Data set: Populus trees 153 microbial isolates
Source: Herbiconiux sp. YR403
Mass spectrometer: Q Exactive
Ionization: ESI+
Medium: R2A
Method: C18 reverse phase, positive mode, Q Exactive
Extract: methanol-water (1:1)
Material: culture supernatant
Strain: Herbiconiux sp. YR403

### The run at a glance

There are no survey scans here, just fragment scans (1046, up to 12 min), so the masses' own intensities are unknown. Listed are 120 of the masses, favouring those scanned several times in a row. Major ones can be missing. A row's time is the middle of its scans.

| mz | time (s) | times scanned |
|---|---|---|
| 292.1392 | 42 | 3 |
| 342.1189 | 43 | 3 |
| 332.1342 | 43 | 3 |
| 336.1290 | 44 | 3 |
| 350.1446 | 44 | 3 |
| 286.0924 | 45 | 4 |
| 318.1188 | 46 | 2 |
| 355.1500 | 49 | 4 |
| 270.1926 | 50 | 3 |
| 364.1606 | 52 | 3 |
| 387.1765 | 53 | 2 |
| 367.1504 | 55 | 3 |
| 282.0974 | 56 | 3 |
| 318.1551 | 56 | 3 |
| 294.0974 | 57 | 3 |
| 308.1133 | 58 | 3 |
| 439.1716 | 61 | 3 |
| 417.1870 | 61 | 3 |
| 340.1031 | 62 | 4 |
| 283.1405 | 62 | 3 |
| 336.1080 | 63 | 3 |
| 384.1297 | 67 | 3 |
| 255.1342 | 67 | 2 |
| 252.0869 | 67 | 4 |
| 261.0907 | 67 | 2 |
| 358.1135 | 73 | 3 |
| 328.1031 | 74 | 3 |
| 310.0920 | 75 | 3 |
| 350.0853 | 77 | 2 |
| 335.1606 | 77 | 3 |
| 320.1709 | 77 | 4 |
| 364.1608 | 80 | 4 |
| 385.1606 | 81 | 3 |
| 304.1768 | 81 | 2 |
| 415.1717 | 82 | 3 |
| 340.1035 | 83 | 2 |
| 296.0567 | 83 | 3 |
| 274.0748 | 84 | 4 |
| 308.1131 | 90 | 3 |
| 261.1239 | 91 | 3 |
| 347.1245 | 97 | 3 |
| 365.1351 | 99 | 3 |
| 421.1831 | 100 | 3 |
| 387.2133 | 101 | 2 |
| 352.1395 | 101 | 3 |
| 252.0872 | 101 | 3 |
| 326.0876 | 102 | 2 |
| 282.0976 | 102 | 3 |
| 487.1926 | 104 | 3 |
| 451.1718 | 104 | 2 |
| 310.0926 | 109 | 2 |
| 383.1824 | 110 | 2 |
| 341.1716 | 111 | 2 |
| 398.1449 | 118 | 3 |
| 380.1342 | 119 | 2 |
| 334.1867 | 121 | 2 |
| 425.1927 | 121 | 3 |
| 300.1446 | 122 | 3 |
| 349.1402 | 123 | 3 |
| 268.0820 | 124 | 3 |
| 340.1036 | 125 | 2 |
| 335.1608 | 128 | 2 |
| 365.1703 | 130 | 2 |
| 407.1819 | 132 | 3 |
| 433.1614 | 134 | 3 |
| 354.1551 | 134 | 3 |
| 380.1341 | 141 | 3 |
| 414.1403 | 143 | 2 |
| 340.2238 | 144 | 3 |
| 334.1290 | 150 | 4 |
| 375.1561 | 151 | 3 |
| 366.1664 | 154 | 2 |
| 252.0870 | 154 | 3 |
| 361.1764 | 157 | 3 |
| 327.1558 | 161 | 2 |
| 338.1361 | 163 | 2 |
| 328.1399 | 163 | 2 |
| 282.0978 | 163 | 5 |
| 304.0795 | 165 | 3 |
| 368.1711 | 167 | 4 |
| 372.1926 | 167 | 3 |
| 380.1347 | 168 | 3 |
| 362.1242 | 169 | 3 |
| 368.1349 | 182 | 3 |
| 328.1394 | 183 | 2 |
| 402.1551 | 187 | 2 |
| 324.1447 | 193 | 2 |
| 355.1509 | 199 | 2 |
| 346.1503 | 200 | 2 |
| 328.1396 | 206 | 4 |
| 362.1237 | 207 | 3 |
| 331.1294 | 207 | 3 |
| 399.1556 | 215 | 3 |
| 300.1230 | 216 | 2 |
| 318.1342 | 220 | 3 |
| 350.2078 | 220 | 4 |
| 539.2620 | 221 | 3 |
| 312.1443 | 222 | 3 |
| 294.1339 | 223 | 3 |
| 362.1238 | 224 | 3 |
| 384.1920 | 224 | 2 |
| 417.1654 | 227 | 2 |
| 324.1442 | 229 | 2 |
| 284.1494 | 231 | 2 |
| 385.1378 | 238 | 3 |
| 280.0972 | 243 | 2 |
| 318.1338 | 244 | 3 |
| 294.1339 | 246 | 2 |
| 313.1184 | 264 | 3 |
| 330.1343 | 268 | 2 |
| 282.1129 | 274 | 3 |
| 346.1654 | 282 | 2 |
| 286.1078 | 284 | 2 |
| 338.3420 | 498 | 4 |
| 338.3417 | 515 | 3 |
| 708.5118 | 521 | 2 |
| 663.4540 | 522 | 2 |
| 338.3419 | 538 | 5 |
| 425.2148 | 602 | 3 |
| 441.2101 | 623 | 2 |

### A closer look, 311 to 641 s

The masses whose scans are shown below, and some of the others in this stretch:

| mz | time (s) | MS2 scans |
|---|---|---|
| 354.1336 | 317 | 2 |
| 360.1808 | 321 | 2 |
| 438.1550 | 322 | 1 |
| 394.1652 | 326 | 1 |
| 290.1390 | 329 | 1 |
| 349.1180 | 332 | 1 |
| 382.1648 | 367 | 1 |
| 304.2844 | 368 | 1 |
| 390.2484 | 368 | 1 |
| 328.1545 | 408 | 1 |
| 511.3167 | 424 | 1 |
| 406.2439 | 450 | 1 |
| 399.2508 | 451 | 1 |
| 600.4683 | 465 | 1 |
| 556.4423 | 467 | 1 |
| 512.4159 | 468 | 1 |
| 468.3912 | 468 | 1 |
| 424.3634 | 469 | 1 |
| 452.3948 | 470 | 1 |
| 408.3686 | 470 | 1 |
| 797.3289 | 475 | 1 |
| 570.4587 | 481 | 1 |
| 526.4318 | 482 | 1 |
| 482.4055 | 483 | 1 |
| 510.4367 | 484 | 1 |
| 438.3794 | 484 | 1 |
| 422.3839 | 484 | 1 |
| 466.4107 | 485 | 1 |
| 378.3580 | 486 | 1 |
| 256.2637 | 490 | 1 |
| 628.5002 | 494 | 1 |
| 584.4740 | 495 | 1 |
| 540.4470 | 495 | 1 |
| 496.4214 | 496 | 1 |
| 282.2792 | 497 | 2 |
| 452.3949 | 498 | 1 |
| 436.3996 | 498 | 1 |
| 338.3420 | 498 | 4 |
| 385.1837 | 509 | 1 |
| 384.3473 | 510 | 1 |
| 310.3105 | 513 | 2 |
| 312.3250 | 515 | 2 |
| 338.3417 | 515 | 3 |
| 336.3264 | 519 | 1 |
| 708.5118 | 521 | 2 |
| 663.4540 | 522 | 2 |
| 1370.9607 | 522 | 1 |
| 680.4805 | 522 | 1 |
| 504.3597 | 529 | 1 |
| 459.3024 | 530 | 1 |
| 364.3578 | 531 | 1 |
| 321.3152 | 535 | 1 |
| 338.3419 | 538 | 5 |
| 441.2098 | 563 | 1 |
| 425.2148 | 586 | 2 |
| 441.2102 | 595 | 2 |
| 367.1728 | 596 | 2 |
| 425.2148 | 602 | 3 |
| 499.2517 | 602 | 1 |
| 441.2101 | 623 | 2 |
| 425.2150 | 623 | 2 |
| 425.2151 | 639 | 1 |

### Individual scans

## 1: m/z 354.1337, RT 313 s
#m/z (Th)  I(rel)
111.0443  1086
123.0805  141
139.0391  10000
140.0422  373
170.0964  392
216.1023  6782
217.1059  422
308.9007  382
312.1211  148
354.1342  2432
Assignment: Best ion formula, uncertain: C20H20NO5+.
Annotated peaks:
m/z 111.0443 C6H7O2+
m/z 139.0391 C7H7O3+
m/z 216.1023 C13H14NO2+ (C7H6O3 lost)
m/z 354.1342 precursor

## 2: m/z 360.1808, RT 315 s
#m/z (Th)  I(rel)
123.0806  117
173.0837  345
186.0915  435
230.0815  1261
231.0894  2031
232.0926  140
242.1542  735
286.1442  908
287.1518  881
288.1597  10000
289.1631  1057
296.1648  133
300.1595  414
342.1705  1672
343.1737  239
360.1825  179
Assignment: C20H26NO5+; most likely C20H25NO5 as [M+H]+. No structure assigned.
Annotated peaks:
m/z 186.0915 C12H12NO+ (C8H14O4 lost)
m/z 230.0815 C13H12NO3+ (C7H14O2 lost)
m/z 231.0894 C13H13NO3+•
m/z 242.1542 C16H20NO+ (C4H6O4 lost)
m/z 286.1442 C17H20NO3+ (C3H6O2 lost)
m/z 288.1597 C17H22NO3+ (C3H4O2 lost)
m/z 300.1595 C18H22NO3+ (C2H4O2 lost)
m/z 342.1705 C20H24NO4+ (H2O lost)
m/z 360.1825 precursor

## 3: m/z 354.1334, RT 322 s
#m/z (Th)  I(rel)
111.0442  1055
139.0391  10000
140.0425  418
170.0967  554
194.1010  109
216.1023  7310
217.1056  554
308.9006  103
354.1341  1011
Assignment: Best ion formula, uncertain: C20H20NO5+.
Annotated peaks:
m/z 111.0442 C6H7O2+
m/z 139.0391 C7H7O3+
m/z 170.0967 C12H12N+ (C8H8O5 lost)
m/z 216.1023 C13H14NO2+ (C7H6O3 lost)
m/z 354.1341 precursor

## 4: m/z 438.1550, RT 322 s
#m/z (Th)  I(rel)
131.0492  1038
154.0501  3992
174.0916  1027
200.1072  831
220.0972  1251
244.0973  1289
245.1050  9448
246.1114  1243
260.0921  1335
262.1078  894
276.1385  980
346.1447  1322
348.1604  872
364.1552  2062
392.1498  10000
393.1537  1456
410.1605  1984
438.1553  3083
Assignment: C24H24NO7+; most likely C24H23NO7 as [M+H]+. No structure assigned.
Annotated peaks:
m/z 131.0492 C9H7O+
m/z 154.0501 C7H8NO3+
m/z 174.0916 C11H12NO+
m/z 200.1072 C13H14NO+
m/z 220.0972 C12H14NO3+
m/z 244.0973 C14H14NO3+ (C10H10O4 lost)
m/z 245.1050 C14H15NO3+•
m/z 260.0921 C14H14NO4+ (C10H10O3 lost)
m/z 262.1078 C14H16NO4+ (C10H8O3 lost)
m/z 276.1385 C19H18NO+ (C5H6O6 lost)
m/z 346.1447 C22H20NO3+ (C2H4O4 lost)
m/z 348.1604 C22H22NO3+ (C2H2O4 lost)
m/z 364.1552 C22H22NO4+ (C2H2O3 lost)
m/z 392.1498 C23H22NO5+ (CH2O2 lost)
m/z 410.1605 C23H24NO6+ (CO lost)
m/z 438.1553 precursor

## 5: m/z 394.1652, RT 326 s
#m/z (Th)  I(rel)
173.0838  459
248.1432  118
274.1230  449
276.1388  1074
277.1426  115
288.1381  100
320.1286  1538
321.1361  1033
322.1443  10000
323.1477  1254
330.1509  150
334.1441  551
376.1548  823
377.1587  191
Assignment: Best ion formula, uncertain: C23H24NO5+.
Annotated peaks:
m/z 274.1230 C19H16NO+ (C4H8O4 lost)
m/z 276.1388 C19H18NO+ (C4H6O4 lost)
m/z 320.1286 C20H18NO3+ (C3H6O2 lost)
m/z 321.1361 C20H19NO3+•
m/z 322.1443 C20H20NO3+ (C3H4O2 lost)
m/z 334.1441 C21H20NO3+ (C2H4O2 lost)
m/z 376.1548 C23H22NO4+ (H2O lost)

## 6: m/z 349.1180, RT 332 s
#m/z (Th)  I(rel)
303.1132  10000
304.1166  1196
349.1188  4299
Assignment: Best ion formula, uncertain: C20H17N2O4+.
Annotated peaks:
m/z 303.1132 C19H15N2O2+ (CH2O2 lost)
m/z 349.1188 precursor

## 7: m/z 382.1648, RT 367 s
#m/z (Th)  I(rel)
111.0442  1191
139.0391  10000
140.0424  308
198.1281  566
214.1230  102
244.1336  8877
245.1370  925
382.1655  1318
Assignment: Best ion formula, uncertain: C22H24NO5+.
Annotated peaks:
m/z 111.0442 C6H7O2+
m/z 139.0391 C7H7O3+
m/z 198.1281 C14H16N+ (C8H8O5 lost)
m/z 244.1336 C15H18NO2+ (C7H6O3 lost)
m/z 382.1655 precursor

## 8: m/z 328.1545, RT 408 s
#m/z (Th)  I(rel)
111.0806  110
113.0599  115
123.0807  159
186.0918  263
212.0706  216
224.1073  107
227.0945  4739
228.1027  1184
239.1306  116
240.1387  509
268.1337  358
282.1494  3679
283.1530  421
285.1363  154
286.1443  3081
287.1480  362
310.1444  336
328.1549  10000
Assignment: C19H22NO4+; most likely C19H21NO4 as [M+H]+. No structure assigned.
Annotated peaks:
m/z 186.0918 C12H12NO+ (C7H10O3 lost)
m/z 212.0706 C13H10NO2+ (C6H12O2 lost)
m/z 227.0945 C14H13NO2+•
m/z 228.1027 C14H14NO2+ (C5H8O2 lost)
m/z 240.1387 C16H18NO+ (C3H4O3 lost)
m/z 268.1337 C17H18NO2+ (C2H4O2 lost)
m/z 282.1494 C18H20NO2+ (CH2O2 lost)
m/z 286.1443 C17H20NO3+ (C2H2O lost)
m/z 310.1444 C19H20NO3+ (H2O lost)
m/z 328.1549 precursor

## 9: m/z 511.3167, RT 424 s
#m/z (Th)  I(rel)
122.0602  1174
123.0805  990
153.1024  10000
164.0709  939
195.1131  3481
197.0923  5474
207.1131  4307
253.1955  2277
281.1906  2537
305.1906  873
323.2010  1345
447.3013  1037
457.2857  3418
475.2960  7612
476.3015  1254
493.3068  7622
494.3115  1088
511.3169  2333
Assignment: Composition C30H43N2O5+; not identified further.
Annotated peaks:
m/z 122.0602 C7H8NO+
m/z 123.0805 C8H11O+
m/z 153.1024 C8H13N2O+
m/z 164.0709 C9H10NO2+
m/z 195.1131 C10H15N2O2+
m/z 197.0923 C9H13N2O3+
m/z 207.1131 C11H15N2O2+
m/z 253.1955 C19H25+
m/z 281.1906 C20H25O+
m/z 305.1906 C22H25O+
m/z 323.2010 C22H27O2+ (C8H16N2O3 lost)
m/z 447.3013 C29H39N2O2+ (CH2O2 + H2O lost)
m/z 457.2857 C30H37N2O2+ (3 H2O lost)
m/z 475.2960 C30H39N2O3+ (2 H2O lost)
m/z 493.3068 C30H41N2O4+ (H2O lost)
m/z 511.3169 precursor

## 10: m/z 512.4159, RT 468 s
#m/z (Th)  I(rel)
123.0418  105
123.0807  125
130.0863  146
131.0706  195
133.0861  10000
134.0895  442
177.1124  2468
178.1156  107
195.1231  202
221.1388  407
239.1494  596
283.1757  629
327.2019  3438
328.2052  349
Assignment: C26H58NO8+; most likely C26H54O8 as [M+NH4]+. No structure assigned.
Possible structures for C26H54O8 [M+NH4]+ (probability):
Dodecylheptaglycol, CCCCCCCCCCCCOCCOCCOCCOCCOCCOCCOCCO, p=0.38
CCCCCCCCCCC(C)OCCOCCOCCOCCOCCOCCOCCO (in silico), p=0.04
CCCCCCCC(CCCC)OCCOCCOCCOCCOCCOCCOCCO, p=0.04
other, p=0.54
Annotated peaks:
m/z 133.0861 C6H13O3+
m/z 177.1124 C8H17O4+
m/z 221.1388 C10H21O5+
m/z 239.1494 C10H23O6+
m/z 283.1757 C12H27O7+
m/z 327.2019 C14H31O8+ (C12H27N lost)

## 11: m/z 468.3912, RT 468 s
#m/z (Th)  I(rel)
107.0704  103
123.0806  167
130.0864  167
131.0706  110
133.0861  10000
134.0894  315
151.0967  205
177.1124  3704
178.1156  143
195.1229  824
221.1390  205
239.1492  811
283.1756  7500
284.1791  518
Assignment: C24H54NO7+; most likely C24H50O7 as [M+NH4]+. No structure assigned. Class: Organooxygen compounds.
Annotated peaks:
m/z 195.1229 C8H19O5+
m/z 239.1492 C10H23O6+
m/z 283.1756 C12H27O7+ (C12H27N lost)

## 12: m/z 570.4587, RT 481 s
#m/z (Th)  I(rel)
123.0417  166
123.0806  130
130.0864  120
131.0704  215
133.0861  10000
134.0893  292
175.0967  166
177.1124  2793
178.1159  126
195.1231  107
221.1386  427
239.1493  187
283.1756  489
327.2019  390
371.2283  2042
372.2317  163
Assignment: C29H64NO9+; most likely C29H60O9 as [M+NH4]+. No structure assigned.
Possible structures for C29H60O9 [M+NH4]+ (probability):
CCCCCCCCCCCC(C)OCCOCCOCCOCCOCCOCCOCCOCCO, p=0.27
CCCCCCCCCCCCCOCCOCCOCCOCCOCCOCCOCCOCCO, p=0.18
other, p=0.55
Annotated peaks:
m/z 133.0861 C6H13O3+
m/z 177.1124 C8H17O4+
m/z 221.1386 C10H21O5+
m/z 283.1756 C12H27O7+
m/z 371.2283 C16H35O9+ (C13H29N lost)

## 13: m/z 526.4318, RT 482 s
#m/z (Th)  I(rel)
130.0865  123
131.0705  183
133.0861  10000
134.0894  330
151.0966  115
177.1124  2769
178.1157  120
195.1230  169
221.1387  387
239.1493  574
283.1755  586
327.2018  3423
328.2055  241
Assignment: C27H60NO8+; most likely C27H56O8 as [M+NH4]+. No structure assigned.
Possible structures for C27H56O8 [M+NH4]+ (probability):
CCCCCCCCCCCCCOCCOCCOCCOCCOCCOCCOCCO, p=0.17
CCCCCCCCCCCC(C)OCCOCCOCCOCCOCCOCCOCCO (in silico), p=0.09
other, p=0.74
Annotated peaks:
m/z 239.1493 C10H23O6+
m/z 283.1755 C12H27O7+
m/z 327.2018 C14H31O8+ (C13H29N lost)

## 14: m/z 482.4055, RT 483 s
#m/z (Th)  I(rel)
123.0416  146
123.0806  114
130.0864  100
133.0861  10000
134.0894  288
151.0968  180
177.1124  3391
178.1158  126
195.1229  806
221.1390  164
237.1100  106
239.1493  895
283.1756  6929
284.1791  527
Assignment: C25H56NO7+; most likely C25H52O7 as [M+NH4]+. No structure assigned. Class: Organooxygen compounds.
Possible structures for C25H52O7 [M+NH4]+ (probability):
CCCCCCCCCCCCCOCCOCCOCCOCCOCCOCCO, p=0.24
CCCCCCCCCCCC(C)OCCOCCOCCOCCOCCOCCO (in silico), p=0.08
other, p=0.68
Annotated peaks:
m/z 195.1229 C8H19O5+
m/z 239.1493 C10H23O6+
m/z 283.1756 C12H27O7+ (C13H29N lost)

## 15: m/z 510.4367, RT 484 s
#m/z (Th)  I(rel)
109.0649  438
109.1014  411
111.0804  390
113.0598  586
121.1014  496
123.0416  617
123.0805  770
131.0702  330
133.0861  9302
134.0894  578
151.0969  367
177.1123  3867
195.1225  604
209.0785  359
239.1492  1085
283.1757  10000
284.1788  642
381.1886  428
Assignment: C27H60NO7+; most likely C27H56O7 as [M+NH4]+. No structure assigned.
Possible structures for C27H56O7 [M+NH4]+ (probability):
CCCCCCCCCCCCCCCOCCOCCOCCOCCOCCOCCO, p=0.33
CCCCCCCCCCCCCC(C)OCCOCCOCCOCCOCCOCCO (in silico), p=0.06
other, p=0.61
Annotated peaks:
m/z 109.0649 C7H9O+
m/z 109.1014 C8H13+
m/z 113.0598 C6H9O2+
m/z 121.1014 C9H13+
m/z 123.0805 C8H11O+
m/z 195.1225 C8H19O5+
m/z 239.1492 C10H23O6+
m/z 283.1757 C12H27O7+

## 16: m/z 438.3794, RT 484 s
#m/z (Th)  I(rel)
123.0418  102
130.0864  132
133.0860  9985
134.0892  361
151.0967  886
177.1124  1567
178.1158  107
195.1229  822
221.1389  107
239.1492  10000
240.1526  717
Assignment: C23H52NO6+; most likely C23H48O6 as [M+NH4]+. No structure assigned.
Possible structures for C23H48O6 [M+NH4]+ (probability):
2-[2-[2-[2-(2-tridecoxyethoxy)ethoxy]ethoxy]ethoxy]ethanol, CCCCCCCCCCCCCOCCOCCOCCOCCOCCO, p=0.13
CCCCCCCCCCCC(C)OCCOCCOCCOCCOCCO (in silico), p=0.12
other, p=0.75
Annotated peaks:
m/z 151.0967 C6H15O4+
m/z 195.1229 C8H19O5+
m/z 239.1492 C10H23O6+ (C13H29N lost)

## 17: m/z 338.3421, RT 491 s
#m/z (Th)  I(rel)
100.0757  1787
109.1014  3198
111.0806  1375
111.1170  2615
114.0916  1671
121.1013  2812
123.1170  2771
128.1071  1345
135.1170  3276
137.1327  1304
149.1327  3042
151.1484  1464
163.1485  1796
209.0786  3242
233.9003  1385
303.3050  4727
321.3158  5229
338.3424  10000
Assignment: A weak lead: FA 22:1 amide, C22H43NO, [M+H]+.
Annotated peaks:
m/z 100.0757 C5H10NO+
m/z 109.1014 C8H13+
m/z 111.0806 C7H11O+
m/z 111.1170 C8H15+
m/z 114.0916 C6H12NO+
m/z 121.1013 C9H13+
m/z 123.1170 C9H15+
m/z 128.1071 C7H14NO+
m/z 135.1170 C10H15+
m/z 137.1327 C10H17+
m/z 149.1327 C11H17+
m/z 151.1484 C11H19+ (C11H25NO lost)
m/z 163.1485 C12H19+
m/z 303.3050 C22H39+ (H2O + NH3 lost)
m/z 321.3158 C22H41O+ (NH3 lost)
m/z 338.3424 precursor

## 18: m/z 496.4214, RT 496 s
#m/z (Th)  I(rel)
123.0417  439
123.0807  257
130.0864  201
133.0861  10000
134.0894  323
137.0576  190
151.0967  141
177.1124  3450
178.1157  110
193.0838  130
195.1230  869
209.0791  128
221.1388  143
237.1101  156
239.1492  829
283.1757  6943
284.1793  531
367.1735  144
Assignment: C26H58NO7+; most likely C26H54O7 as [M+NH4]+. No structure assigned.
Possible structures for C26H54O7 [M+NH4]+ (probability):
3,6,9,12,15,18-Hexaoxadotriacontan-1-ol, CCCCCCCCCCCCCCOCCOCCOCCOCCOCCOCCO, p=0.43
CCCCCCCCCCCCC(C)OCCOCCOCCOCCOCCOCCO (in silico), p=0.07
other, p=0.50
Annotated peaks:
m/z 195.1230 C8H19O5+
m/z 239.1492 C10H23O6+
m/z 283.1757 C12H27O7+

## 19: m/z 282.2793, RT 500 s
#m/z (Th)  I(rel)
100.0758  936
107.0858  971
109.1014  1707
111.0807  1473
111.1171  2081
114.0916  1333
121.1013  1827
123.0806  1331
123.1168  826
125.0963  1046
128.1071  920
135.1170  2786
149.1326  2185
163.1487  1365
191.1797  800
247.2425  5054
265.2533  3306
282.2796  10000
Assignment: A weak lead: FA 18:1 amide, C18H35NO, [M+H]+.
Annotated peaks:
m/z 100.0758 C5H10NO+ (C13H26 lost)
m/z 107.0858 C8H11+
m/z 109.1014 C8H13+ (C10H23NO lost)
m/z 111.0807 C7H11O+ (C11H25N lost)
m/z 111.1171 C8H15+ (C10H21NO lost)
m/z 114.0916 C6H12NO+ (C12H24 lost)
m/z 121.1013 C9H13+
m/z 123.0806 C8H11O+
m/z 123.1168 C9H15+ (C9H21NO lost)
m/z 125.0963 C8H13O+ (C10H23N lost)
m/z 128.1071 C7H14NO+ (C11H22 lost)
m/z 135.1170 C10H15+
m/z 149.1326 C11H17+
m/z 247.2425 C18H31+ (H2O + NH3 lost)
m/z 265.2533 C18H33O+ (NH3 lost)
m/z 282.2796 precursor

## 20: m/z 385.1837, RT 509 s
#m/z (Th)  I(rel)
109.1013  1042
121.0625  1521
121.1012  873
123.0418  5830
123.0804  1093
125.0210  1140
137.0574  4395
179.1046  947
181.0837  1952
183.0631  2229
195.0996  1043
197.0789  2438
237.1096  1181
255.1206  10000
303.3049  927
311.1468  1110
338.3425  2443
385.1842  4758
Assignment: C17H30NaO8+; most likely C17H30O8 as [M+Na]+. No structure assigned.
Annotated peaks:
m/z 109.1013 C8H13+
m/z 121.0625 C6H10NaO+
m/z 121.1012 C9H13+
m/z 123.0418 C5H8NaO2+
m/z 123.0804 C8H11O+
m/z 125.0210 C4H6NaO3+
m/z 137.0574 C6H10NaO2+
m/z 179.1046 C9H16NaO2+
m/z 181.0837 C8H14NaO3+
m/z 183.0631 C7H12NaO4+
m/z 195.0996 C9H16NaO3+ (C8H14O5 lost)
m/z 197.0789 C8H14NaO4+ (C9H16O4 lost)
m/z 237.1096 C11H18NaO4+ (C6H12O4 lost)
m/z 255.1206 C11H20NaO5+ (C6H10O3 lost)
m/z 311.1468 C14H24NaO6+ (C3H6O2 lost)
m/z 385.1842 precursor

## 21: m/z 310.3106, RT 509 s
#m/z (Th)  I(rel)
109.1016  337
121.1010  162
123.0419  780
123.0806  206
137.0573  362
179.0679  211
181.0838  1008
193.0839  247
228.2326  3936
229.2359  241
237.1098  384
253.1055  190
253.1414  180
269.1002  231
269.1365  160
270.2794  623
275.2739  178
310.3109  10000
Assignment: Best ion formula, uncertain: C20H40NO+.
Annotated peaks:
m/z 109.1016 C8H13+
m/z 121.1010 C9H13+
m/z 123.0806 C8H11O+
m/z 228.2326 C14H30NO+ (C6H10 lost)
m/z 270.2794 C17H36NO+ (C3H4 lost)
m/z 275.2739 C20H35+ (H2O + NH3 lost)
m/z 310.3109 precursor

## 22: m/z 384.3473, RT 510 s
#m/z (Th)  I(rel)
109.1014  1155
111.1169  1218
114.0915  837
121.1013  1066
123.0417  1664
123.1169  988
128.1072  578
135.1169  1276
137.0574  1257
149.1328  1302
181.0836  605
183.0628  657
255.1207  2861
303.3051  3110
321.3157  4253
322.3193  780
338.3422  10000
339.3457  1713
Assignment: C23H46NO3+; most likely C23H45NO3 as [M+H]+. No structure assigned.
Annotated peaks:
m/z 109.1014 C8H13+
m/z 111.1169 C8H15+
m/z 114.0915 C6H12NO+
m/z 121.1013 C9H13+
m/z 123.1169 C9H15+
m/z 128.1072 C7H14NO+
m/z 135.1169 C10H15+
m/z 149.1328 C11H17+
m/z 303.3051 C22H39+
m/z 321.3157 C22H41O+ (CH5NO2 lost)
m/z 338.3422 C22H44NO+ (CH2O2 lost)

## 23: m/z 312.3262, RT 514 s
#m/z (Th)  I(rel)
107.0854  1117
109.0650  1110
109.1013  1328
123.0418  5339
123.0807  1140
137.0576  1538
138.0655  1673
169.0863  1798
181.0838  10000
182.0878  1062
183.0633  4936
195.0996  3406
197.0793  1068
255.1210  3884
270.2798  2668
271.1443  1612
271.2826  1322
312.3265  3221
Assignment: Losses from the precursor: C3H6 to 270.2798. Small ions: 109.1013 C8H13+, 109.0650 C7H9O+, 107.0854 C8H11+.

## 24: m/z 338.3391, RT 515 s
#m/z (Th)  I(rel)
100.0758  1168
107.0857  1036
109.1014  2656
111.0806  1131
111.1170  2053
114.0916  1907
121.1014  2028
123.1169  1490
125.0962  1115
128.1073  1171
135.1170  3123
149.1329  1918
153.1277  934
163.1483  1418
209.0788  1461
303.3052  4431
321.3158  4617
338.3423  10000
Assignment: Small ions: 135.1170 C10H15+, 128.1073 C7H14NO+, 125.0962 C8H13O+, 123.1169 C9H15+, 121.1014 C9H13+, 114.0916 C6H12NO+, 111.1170 C8H15+, 111.0806 C7H11O+, 109.1014 C8H13+, 107.0857 C8H11+, 100.0758 C5H10NO+.

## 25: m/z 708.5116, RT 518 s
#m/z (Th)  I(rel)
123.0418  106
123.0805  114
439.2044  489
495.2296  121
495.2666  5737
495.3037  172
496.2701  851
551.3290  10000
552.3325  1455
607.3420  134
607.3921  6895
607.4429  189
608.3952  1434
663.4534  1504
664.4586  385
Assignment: Formula candidates: C44H71NO4P+ 0.22. Losses from the precursor: C2H7N to 663.4534.

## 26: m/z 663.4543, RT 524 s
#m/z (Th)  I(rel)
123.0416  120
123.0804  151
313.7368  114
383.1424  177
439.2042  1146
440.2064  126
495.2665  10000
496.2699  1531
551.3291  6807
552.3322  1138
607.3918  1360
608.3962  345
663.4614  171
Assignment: C42H63O4P, seen as [M+H]+. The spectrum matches Tris(2,4-di-tert-butylphenyl)phosphate, CC(C)(C)c1ccc(OP(=O)(Oc2ccc(C(C)(C)C)cc2C(C)(C)C)Oc2ccc(C(C)(C)C)cc2C(C)(C)C)c(C(C)(C)C)c1 (MSI level 2).
Annotated peaks:
m/z 383.1424 C22H24O4P+
m/z 439.2042 C26H32O4P+
m/z 495.2665 C30H40O4P+ (C12H24 lost)
m/z 551.3291 C34H48O4P+ (C8H16 lost)
m/z 607.3918 C38H56O4P+ (C4H8 lost)
m/z 663.4614 precursor

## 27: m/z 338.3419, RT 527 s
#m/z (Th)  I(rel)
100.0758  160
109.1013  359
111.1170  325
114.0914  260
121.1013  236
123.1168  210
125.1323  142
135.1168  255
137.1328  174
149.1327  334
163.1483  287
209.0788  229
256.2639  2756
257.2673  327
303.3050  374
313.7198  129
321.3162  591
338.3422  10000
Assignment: C22H44NO+; most likely C22H43NO as [M+H]+. No structure assigned.
Annotated peaks:
m/z 100.0758 C5H10NO+
m/z 109.1013 C8H13+
m/z 111.1170 C8H15+
m/z 114.0914 C6H12NO+
m/z 121.1013 C9H13+
m/z 123.1168 C9H15+
m/z 125.1323 C9H17+
m/z 135.1168 C10H15+
m/z 137.1328 C10H17+
m/z 149.1327 C11H17+
m/z 163.1483 C12H19+
m/z 256.2639 C16H34NO+ (C6H10 lost)
m/z 303.3050 C22H39+ (H2O + NH3 lost)
m/z 321.3162 C22H41O+ (NH3 lost)
m/z 338.3422 precursor

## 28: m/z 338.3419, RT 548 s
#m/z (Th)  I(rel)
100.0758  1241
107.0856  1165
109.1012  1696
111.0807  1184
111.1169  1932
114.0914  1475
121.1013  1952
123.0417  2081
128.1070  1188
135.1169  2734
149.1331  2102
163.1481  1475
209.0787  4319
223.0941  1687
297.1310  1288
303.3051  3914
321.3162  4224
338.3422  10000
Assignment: A weak lead: FA 22:1 amide, C22H43NO, [M+H]+.
Annotated peaks:
m/z 100.0758 C5H10NO+
m/z 107.0856 C8H11+
m/z 109.1012 C8H13+
m/z 111.0807 C7H11O+
m/z 111.1169 C8H15+
m/z 114.0914 C6H12NO+
m/z 121.1013 C9H13+
m/z 128.1070 C7H14NO+
m/z 135.1169 C10H15+
m/z 149.1331 C11H17+
m/z 163.1481 C12H19+
m/z 303.3051 C22H39+ (H2O + NH3 lost)
m/z 321.3162 C22H41O+ (NH3 lost)
m/z 338.3422 precursor

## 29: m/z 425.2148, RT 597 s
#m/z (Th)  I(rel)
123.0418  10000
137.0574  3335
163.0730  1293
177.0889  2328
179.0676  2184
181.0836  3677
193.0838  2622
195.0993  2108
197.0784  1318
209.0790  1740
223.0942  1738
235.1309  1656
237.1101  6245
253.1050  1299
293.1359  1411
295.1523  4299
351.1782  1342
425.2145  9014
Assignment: C20H34NaO8+; most likely C20H34O8 as [M+Na]+. No structure assigned.
Annotated peaks:
m/z 123.0418 C5H8NaO2+
m/z 137.0574 C6H10NaO2+
m/z 163.0730 C8H12NaO2+
m/z 177.0889 C9H14NaO2+
m/z 179.0676 C8H12NaO3+
m/z 181.0836 C8H14NaO3+
m/z 193.0838 C9H14NaO3+
m/z 195.0993 C9H16NaO3+
m/z 197.0784 C8H14NaO4+
m/z 209.0790 C9H14NaO4+
m/z 223.0942 C10H16NaO4+
m/z 235.1309 C12H20NaO3+ (C8H14O5 lost)
m/z 237.1101 C11H18NaO4+ (C9H16O4 lost)
m/z 253.1050 C11H18NaO5+ (C9H16O3 lost)
m/z 293.1359 C14H22NaO5+ (C6H12O3 lost)
m/z 295.1523 C14H24NaO5+ (C6H10O3 lost)
m/z 351.1782 C17H28NaO6+ (C3H6O2 lost)
m/z 425.2145 precursor

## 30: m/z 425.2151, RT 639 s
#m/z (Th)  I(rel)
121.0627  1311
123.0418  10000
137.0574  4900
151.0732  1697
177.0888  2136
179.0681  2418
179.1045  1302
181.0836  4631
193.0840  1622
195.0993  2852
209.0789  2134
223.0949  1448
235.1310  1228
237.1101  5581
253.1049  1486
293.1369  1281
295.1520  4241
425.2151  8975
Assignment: C20H34NaO8+; most likely C20H34O8 as [M+Na]+. No structure assigned.
Annotated peaks:
m/z 121.0627 C6H10NaO+
m/z 123.0418 C5H8NaO2+
m/z 137.0574 C6H10NaO2+
m/z 151.0732 C7H12NaO2+
m/z 177.0888 C9H14NaO2+
m/z 179.0681 C8H12NaO3+
m/z 179.1045 C9H16NaO2+
m/z 181.0836 C8H14NaO3+
m/z 193.0840 C9H14NaO3+
m/z 195.0993 C9H16NaO3+
m/z 209.0789 C9H14NaO4+
m/z 223.0949 C10H16NaO4+
m/z 235.1310 C12H20NaO3+ (C8H14O5 lost)
m/z 237.1101 C11H18NaO4+ (C9H16O4 lost)
m/z 253.1049 C11H18NaO5+ (C9H16O3 lost)
m/z 293.1369 C14H22NaO5+ (C6H12O3 lost)
m/z 295.1520 C14H24NaO5+ (C6H10O3 lost)
m/z 425.2151 precursor

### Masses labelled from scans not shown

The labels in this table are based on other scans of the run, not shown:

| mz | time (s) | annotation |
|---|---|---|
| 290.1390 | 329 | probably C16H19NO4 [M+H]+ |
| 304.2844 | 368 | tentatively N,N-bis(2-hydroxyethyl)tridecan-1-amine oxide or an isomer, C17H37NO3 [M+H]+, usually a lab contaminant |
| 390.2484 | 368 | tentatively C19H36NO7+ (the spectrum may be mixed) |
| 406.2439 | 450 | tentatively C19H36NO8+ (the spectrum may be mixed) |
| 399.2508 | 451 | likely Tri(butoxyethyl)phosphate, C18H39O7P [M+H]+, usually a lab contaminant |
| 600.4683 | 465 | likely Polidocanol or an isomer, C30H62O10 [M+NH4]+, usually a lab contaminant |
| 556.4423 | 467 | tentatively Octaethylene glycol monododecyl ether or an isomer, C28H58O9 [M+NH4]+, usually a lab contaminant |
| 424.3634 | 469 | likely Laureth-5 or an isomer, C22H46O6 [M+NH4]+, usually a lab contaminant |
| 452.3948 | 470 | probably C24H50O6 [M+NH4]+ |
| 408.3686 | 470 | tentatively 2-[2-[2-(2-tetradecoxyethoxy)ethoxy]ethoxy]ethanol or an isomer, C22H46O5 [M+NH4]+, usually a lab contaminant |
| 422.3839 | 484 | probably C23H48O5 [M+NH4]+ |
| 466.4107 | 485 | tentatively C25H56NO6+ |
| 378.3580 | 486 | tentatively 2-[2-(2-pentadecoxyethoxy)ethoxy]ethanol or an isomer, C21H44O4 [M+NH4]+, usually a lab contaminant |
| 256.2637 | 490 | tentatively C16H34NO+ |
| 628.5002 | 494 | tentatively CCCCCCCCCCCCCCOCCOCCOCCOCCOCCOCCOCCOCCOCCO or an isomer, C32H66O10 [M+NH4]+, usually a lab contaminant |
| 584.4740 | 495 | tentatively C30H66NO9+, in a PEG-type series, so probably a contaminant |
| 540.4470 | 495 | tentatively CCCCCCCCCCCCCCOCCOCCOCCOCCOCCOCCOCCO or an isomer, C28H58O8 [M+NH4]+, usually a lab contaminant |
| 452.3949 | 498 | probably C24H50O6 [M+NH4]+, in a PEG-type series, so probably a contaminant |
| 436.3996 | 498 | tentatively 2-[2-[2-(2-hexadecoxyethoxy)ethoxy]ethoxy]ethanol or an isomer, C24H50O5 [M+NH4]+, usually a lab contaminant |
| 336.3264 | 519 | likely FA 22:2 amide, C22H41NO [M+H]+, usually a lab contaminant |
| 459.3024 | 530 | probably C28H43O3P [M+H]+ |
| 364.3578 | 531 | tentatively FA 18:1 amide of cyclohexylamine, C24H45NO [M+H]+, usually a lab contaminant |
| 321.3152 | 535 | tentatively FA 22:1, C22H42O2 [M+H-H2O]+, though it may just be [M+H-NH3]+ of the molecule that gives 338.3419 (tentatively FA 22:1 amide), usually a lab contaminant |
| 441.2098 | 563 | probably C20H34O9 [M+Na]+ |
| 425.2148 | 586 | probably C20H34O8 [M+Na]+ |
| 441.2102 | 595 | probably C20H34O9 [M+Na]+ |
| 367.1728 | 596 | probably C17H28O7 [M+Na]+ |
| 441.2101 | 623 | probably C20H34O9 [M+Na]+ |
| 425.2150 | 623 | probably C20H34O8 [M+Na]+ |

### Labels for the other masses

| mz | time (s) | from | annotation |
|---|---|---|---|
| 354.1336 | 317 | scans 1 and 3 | tentatively C20H20NO5+ |
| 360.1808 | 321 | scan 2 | probably C20H25NO5 [M+H]+ |
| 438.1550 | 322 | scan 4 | probably C24H23NO7 [M+H]+ |
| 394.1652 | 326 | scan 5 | tentatively C23H24NO5+ |
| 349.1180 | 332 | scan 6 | tentatively C20H17N2O4+ |
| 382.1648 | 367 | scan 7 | tentatively C22H24NO5+ |
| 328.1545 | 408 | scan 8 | probably C19H21NO4 [M+H]+ |
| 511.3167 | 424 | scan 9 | C30H43N2O5+ |
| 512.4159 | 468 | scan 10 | probably C26H54O8 [M+NH4]+, in a PEG-type series, so probably a contaminant |
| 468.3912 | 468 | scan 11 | probably C24H50O7 [M+NH4]+, in a PEG-type series, so probably a contaminant |
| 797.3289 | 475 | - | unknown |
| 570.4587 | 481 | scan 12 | probably C29H60O9 [M+NH4]+ |
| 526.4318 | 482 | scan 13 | probably C27H56O8 [M+NH4]+ |
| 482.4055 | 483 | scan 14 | probably C25H52O7 [M+NH4]+ |
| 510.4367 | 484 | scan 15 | probably C27H56O7 [M+NH4]+ |
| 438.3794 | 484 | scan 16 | probably C23H48O6 [M+NH4]+ |
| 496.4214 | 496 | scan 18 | probably C26H54O7 [M+NH4]+, in a PEG-type series, so probably a contaminant |
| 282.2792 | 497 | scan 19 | tentatively FA 18:1 amide, C18H35NO [M+H]+, usually a lab contaminant |
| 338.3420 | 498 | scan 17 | tentatively FA 22:1 amide, C22H43NO [M+H]+, usually a lab contaminant |
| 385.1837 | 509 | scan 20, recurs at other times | probably C17H30O8 [M+Na]+ (perhaps background, or a peak's tail) |
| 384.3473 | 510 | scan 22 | probably C23H45NO3 [M+H]+ |
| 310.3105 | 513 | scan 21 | tentatively C20H40NO+ |
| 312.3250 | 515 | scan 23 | unknown |
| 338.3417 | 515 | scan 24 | unknown |
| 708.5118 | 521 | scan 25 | unknown |
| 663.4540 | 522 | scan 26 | putatively Tris(2,4-di-tert-butylphenyl)phosphate, C42H63O4P [M+H]+, usually a lab contaminant |
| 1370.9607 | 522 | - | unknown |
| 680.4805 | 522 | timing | probably [M+NH4]+ of the molecule that gives 663.4540 (putatively Tris(2,4-di-tert-butylphenyl)phosphate), usually a lab contaminant |
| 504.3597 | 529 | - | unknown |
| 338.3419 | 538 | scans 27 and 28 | tentatively FA 22:1 amide, C22H43NO [M+H]+, usually a lab contaminant |
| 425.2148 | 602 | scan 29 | probably C20H34O8 [M+Na]+ |
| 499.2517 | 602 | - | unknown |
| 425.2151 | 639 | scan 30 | probably C20H34O8 [M+Na]+ |

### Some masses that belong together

- At 522 s, 2 masses probably come from one molecule, putatively Tris(2,4-di-tert-butylphenyl)phosphate (C42H63O4P), usually a lab contaminant: 663.4540 [M+H]+ and 680.4805 [M+NH4]+.